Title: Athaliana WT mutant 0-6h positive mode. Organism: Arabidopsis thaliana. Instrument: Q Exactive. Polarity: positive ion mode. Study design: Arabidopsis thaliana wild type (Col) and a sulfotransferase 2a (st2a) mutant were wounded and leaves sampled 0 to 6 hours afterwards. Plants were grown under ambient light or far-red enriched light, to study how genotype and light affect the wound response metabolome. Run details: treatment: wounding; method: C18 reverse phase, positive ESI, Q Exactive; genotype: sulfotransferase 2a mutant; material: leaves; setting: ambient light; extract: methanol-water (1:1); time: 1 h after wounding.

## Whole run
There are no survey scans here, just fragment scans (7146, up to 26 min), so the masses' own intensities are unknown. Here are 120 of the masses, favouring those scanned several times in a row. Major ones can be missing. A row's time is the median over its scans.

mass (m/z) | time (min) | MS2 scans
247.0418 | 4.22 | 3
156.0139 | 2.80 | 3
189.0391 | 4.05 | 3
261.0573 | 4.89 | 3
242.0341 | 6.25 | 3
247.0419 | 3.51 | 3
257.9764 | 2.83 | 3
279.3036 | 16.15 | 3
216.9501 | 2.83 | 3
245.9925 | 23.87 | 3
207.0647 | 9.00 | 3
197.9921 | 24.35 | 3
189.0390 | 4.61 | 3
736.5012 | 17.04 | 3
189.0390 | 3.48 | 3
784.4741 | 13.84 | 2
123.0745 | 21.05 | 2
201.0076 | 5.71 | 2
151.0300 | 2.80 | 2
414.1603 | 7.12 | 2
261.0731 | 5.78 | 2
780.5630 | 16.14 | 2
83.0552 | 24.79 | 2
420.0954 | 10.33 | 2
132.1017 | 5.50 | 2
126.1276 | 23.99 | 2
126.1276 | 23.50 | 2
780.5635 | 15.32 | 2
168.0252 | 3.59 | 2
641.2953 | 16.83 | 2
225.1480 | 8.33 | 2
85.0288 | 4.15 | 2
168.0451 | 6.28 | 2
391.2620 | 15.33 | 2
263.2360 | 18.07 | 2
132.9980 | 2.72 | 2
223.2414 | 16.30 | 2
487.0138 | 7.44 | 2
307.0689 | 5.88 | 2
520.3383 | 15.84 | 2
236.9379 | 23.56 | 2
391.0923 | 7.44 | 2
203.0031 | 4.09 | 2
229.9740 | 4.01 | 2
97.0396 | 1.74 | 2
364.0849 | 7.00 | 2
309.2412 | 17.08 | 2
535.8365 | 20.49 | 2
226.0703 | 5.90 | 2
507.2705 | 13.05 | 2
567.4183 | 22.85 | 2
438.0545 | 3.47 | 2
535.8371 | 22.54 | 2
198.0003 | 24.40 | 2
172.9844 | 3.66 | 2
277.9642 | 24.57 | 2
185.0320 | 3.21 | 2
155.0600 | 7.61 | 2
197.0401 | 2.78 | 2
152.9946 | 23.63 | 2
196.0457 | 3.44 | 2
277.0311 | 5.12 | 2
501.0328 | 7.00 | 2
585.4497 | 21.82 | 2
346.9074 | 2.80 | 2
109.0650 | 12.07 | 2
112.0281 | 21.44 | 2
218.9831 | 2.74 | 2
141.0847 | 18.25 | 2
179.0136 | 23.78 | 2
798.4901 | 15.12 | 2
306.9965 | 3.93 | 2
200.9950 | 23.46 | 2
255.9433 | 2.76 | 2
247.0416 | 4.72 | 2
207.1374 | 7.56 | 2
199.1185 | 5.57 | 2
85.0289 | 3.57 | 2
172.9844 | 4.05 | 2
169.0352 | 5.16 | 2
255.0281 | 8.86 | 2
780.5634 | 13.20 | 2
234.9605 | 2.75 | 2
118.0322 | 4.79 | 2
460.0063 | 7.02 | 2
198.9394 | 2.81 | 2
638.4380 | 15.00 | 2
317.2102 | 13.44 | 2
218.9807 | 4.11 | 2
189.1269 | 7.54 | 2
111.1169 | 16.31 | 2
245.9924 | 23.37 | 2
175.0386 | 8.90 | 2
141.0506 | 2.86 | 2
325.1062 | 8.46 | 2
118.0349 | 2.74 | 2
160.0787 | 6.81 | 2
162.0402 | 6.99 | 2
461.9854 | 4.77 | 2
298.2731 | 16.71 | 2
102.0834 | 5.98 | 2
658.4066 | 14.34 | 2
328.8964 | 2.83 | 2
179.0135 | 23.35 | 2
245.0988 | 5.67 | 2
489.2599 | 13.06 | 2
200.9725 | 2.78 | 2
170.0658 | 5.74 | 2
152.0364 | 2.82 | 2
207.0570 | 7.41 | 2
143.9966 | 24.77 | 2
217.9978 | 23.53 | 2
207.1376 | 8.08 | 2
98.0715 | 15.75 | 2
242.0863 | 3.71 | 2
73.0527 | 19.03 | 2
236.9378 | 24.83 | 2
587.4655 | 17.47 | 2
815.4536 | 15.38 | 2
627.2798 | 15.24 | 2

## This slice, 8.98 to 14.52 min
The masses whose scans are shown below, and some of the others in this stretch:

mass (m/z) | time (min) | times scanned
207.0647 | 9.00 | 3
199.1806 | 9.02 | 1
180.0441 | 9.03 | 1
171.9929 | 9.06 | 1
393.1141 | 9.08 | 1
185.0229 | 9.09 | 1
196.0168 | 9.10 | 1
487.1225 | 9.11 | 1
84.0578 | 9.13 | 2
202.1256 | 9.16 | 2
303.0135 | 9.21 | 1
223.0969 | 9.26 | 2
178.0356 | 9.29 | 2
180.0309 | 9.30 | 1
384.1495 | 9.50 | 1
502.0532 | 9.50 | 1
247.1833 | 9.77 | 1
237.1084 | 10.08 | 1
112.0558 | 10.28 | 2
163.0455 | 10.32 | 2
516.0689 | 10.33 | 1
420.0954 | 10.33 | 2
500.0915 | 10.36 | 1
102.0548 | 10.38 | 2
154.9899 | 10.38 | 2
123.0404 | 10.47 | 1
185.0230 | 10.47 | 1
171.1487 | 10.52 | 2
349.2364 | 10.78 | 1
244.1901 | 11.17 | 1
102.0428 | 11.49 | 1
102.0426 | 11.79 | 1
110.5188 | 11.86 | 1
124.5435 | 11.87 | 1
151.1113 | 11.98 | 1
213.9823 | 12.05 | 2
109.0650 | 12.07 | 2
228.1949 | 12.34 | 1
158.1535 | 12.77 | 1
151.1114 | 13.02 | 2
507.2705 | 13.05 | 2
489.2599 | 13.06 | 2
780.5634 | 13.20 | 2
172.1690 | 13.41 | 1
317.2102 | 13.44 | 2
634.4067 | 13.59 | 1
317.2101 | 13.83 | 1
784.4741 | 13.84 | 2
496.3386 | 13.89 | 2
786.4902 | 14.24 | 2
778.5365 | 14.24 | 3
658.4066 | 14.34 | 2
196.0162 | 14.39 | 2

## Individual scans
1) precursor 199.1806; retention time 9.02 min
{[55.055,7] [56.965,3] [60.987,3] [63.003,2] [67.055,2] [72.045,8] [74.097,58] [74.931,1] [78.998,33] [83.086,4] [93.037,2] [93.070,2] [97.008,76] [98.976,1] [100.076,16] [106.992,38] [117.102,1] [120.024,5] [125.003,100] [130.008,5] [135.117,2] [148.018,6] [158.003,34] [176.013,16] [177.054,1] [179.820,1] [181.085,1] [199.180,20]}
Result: Likely formula C11H22N2O ([M+H]+, ion C11H23N2O+). Some main peaks are unassigned, so the spectrum may be mixed.

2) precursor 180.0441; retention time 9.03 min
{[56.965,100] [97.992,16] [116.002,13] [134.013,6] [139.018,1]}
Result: Likely calcium adduct ion: CaC6H10N3O+. Confidence 0.90.

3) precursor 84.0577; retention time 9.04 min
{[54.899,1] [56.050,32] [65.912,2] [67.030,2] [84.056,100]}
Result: Best ion formula, uncertain: C3H6N3+.

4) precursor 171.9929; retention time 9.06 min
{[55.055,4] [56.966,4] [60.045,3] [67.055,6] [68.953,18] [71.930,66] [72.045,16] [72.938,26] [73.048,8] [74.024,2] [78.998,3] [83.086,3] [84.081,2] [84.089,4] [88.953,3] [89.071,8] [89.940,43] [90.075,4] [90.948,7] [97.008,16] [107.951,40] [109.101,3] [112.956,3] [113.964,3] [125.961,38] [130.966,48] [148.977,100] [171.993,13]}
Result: Reads as inorganic or metal-containing ion. Confidence 0.80.

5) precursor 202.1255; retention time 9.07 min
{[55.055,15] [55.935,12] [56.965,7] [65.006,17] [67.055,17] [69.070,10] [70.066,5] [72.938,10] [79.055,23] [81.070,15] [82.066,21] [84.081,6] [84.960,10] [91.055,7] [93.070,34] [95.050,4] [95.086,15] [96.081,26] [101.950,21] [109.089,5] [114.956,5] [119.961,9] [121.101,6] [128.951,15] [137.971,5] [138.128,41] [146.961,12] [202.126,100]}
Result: Tentatively 9-methanesulfinylnonanenitrile, C[S+]([O-])CCCCCCCCC#N (C10H19NOS, [M+H]+). Confidence 0.66. Class: Sulfoxides.
Chance of each structure for C10H19NOS [M+H]+:
9-methanesulfinylnonanenitrile, C[S+]([O-])CCCCCCCCC#N, p=66%
something else, p=34%
Peaks:
55.055 C4H7+ (loss of C6H13NOS)
65.006 CH5OS+ (loss of C9H15N)
67.055 C5H7+ (loss of C5H13NOS)
69.070 C5H9+ (loss of C5H11NOS)
70.066 C4H8N+ (loss of C6H12OS)
79.055 C6H7+
81.070 C6H9+ (loss of C4H11NOS)
82.066 C5H8N+ (loss of C5H12OS)
84.081 C5H10N+ (loss of C5H10OS)
91.055 C7H7+
93.070 C7H9+
95.050 C6H7O+
95.086 C7H11+ (loss of C3H9NOS)
96.081 C6H10N+ (loss of C4H10OS)
121.101 C9H13+
138.128 C9H16N+ (loss of CH4OS)
202.126 C10H20NOS+ (precursor)

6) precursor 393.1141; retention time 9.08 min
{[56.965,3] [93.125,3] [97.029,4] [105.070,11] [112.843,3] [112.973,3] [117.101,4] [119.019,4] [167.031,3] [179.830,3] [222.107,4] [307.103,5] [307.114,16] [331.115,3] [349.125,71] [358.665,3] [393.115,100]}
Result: Composition C17H22NaO9+; not identified further. This ion alone may not settle the call.

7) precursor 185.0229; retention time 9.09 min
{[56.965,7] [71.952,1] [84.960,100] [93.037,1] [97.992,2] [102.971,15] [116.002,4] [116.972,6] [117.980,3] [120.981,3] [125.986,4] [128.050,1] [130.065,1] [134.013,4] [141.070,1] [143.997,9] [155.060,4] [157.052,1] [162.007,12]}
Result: Likely calcium adduct ion: CaC5H9N2O3+. Confidence 0.93.

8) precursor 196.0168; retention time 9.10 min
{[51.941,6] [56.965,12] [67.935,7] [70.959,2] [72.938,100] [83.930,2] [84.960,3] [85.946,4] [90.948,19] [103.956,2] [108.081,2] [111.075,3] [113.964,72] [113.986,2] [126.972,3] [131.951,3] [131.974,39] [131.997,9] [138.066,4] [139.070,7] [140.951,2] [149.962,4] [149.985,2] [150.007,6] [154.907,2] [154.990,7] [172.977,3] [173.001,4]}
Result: Reads as inorganic or metal-containing ion. Confidence 0.80.

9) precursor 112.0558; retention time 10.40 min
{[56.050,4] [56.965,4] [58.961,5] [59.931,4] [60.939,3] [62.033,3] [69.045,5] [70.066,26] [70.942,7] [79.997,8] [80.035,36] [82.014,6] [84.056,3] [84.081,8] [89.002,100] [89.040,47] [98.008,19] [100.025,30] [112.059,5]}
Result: Unassigned.

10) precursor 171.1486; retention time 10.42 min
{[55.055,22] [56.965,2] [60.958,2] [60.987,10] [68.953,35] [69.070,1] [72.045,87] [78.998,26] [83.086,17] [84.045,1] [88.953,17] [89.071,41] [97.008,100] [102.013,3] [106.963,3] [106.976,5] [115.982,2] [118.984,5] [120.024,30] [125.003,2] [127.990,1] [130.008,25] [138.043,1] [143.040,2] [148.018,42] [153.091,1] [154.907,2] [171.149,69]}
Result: Composition C9H19N2O+; not identified further. Some main peaks are unassigned, so the spectrum may be mixed.

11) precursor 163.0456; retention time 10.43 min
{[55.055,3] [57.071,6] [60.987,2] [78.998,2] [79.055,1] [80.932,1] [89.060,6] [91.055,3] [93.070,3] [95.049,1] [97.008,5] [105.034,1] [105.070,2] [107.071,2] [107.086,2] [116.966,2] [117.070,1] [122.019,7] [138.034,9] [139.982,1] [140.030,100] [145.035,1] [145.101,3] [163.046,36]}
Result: No confident match or formula.

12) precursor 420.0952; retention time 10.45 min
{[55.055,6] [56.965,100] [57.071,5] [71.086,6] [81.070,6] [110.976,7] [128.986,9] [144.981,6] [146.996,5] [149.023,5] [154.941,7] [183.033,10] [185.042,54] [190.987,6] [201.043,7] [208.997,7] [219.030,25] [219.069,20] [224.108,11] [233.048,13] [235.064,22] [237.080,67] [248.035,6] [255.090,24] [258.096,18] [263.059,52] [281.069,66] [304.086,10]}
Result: Likely calcium adduct ion: CaC18H22NO8+. A better scan would help confirm this. Confidence 0.84.

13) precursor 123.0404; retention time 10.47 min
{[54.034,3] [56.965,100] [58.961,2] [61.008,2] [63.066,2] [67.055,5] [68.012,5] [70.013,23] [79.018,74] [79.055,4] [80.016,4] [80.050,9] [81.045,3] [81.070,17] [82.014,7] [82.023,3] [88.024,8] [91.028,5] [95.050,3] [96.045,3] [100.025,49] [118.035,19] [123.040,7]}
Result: Small ions: 67.055 C5H7+.

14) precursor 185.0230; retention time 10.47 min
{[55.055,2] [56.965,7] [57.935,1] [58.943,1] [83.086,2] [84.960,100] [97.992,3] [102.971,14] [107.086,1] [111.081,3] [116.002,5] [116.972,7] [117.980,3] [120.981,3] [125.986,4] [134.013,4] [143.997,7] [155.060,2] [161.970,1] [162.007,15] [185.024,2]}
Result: Likely calcium adduct ion: CaC5H9N2O3+. Confidence 0.93.

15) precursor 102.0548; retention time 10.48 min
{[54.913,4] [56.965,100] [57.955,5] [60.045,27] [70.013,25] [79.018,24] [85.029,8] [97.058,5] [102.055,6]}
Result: Likely formula C4H7NO2 ([M+H]+, ion C4H8NO2+). Some main peaks are unassigned, so the spectrum may be mixed.

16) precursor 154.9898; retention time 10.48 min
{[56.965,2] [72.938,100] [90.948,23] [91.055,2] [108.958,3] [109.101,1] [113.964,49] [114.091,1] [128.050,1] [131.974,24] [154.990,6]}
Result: Reads as inorganic or metal-containing ion. Confidence 0.80.

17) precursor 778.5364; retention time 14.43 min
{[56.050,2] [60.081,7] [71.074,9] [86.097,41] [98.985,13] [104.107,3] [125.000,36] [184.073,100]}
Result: Best ion formula, uncertain: C42H78NNaO8P+. Confidence 0.86. Class: Glycerophospholipids. This ion alone may not settle the call.
Peaks:
60.081 C3H10N+
86.097 C5H12N+

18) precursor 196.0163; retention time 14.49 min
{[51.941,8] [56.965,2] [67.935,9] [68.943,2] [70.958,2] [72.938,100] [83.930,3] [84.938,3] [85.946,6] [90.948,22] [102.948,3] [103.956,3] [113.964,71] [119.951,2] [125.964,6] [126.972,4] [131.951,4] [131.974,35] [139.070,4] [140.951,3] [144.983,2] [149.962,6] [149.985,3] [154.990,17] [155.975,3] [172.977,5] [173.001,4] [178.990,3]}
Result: Reads as inorganic or metal-containing ion. Confidence 0.80.

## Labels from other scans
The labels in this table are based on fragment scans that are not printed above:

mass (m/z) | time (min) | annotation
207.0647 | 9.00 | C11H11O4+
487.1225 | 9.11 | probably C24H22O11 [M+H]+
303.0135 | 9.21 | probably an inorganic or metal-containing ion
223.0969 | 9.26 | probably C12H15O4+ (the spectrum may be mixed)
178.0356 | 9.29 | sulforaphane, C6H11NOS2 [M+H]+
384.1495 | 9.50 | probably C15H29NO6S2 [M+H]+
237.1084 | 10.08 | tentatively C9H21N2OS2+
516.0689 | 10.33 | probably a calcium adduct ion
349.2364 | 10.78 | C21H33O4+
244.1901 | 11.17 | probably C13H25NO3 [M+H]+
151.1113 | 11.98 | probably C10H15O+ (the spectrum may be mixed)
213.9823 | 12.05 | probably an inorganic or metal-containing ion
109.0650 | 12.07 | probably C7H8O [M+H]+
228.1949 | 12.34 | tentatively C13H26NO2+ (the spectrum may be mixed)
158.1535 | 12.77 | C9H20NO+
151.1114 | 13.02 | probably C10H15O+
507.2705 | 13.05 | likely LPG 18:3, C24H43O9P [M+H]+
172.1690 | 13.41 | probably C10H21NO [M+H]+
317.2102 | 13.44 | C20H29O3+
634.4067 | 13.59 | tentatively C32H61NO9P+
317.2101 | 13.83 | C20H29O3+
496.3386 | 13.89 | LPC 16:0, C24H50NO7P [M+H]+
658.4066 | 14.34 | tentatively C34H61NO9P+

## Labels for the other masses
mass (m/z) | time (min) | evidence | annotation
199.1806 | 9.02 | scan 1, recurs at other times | probably C11H22N2O [M+H]+ (the spectrum may be mixed) (perhaps background, or a peak's tail)
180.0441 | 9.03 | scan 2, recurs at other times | probably a calcium adduct ion (perhaps background, or a peak's tail)
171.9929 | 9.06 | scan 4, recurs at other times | probably an inorganic or metal-containing ion (perhaps background, or a peak's tail)
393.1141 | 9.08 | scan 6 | probably C17H22NaO9+
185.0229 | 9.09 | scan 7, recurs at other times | probably a calcium adduct ion (perhaps background, or a peak's tail)
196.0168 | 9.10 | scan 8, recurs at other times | probably an inorganic or metal-containing ion (perhaps background, or a peak's tail)
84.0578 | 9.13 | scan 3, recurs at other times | tentatively C3H6N3+ (perhaps background, or a peak's tail)
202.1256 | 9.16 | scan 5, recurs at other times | tentatively 9-methanesulfinylnonanenitrile, C10H19NOS [M+H]+ (perhaps background, or a peak's tail)
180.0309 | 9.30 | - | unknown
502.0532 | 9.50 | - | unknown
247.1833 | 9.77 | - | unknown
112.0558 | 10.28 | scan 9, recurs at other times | unknown (perhaps background, or a peak's tail)
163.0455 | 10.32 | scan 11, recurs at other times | unknown (perhaps background, or a peak's tail)
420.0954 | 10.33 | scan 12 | probably a calcium adduct ion
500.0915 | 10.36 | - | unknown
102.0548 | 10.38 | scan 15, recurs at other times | probably C4H7NO2 [M+H]+ (the spectrum may be mixed) (perhaps background, or a peak's tail)
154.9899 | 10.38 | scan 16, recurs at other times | probably an inorganic or metal-containing ion (perhaps background, or a peak's tail)
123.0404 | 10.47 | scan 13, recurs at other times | unknown (perhaps background, or a peak's tail)
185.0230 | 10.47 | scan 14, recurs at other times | probably a calcium adduct ion (perhaps background, or a peak's tail)
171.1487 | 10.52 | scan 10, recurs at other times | probably C9H19N2O+ (the spectrum may be mixed) (perhaps background, or a peak's tail)
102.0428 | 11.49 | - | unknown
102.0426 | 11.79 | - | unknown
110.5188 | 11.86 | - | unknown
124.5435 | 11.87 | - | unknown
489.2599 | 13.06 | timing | probably [M+H-H2O]+ of the molecule that gives 507.2705 (likely LPG 18:3)
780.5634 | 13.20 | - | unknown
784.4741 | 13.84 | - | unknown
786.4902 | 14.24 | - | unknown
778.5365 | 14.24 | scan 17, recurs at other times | tentatively C42H78NNaO8P+ (perhaps background, or a peak's tail)
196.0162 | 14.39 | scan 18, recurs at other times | probably an inorganic or metal-containing ion (perhaps background, or a peak's tail)

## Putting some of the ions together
- At 13.05 min, 2 masses probably come from one molecule, likely LPG 18:3 (C24H43O9P): 507.2705 [M+H]+ and 489.2599 [M+H-H2O]+.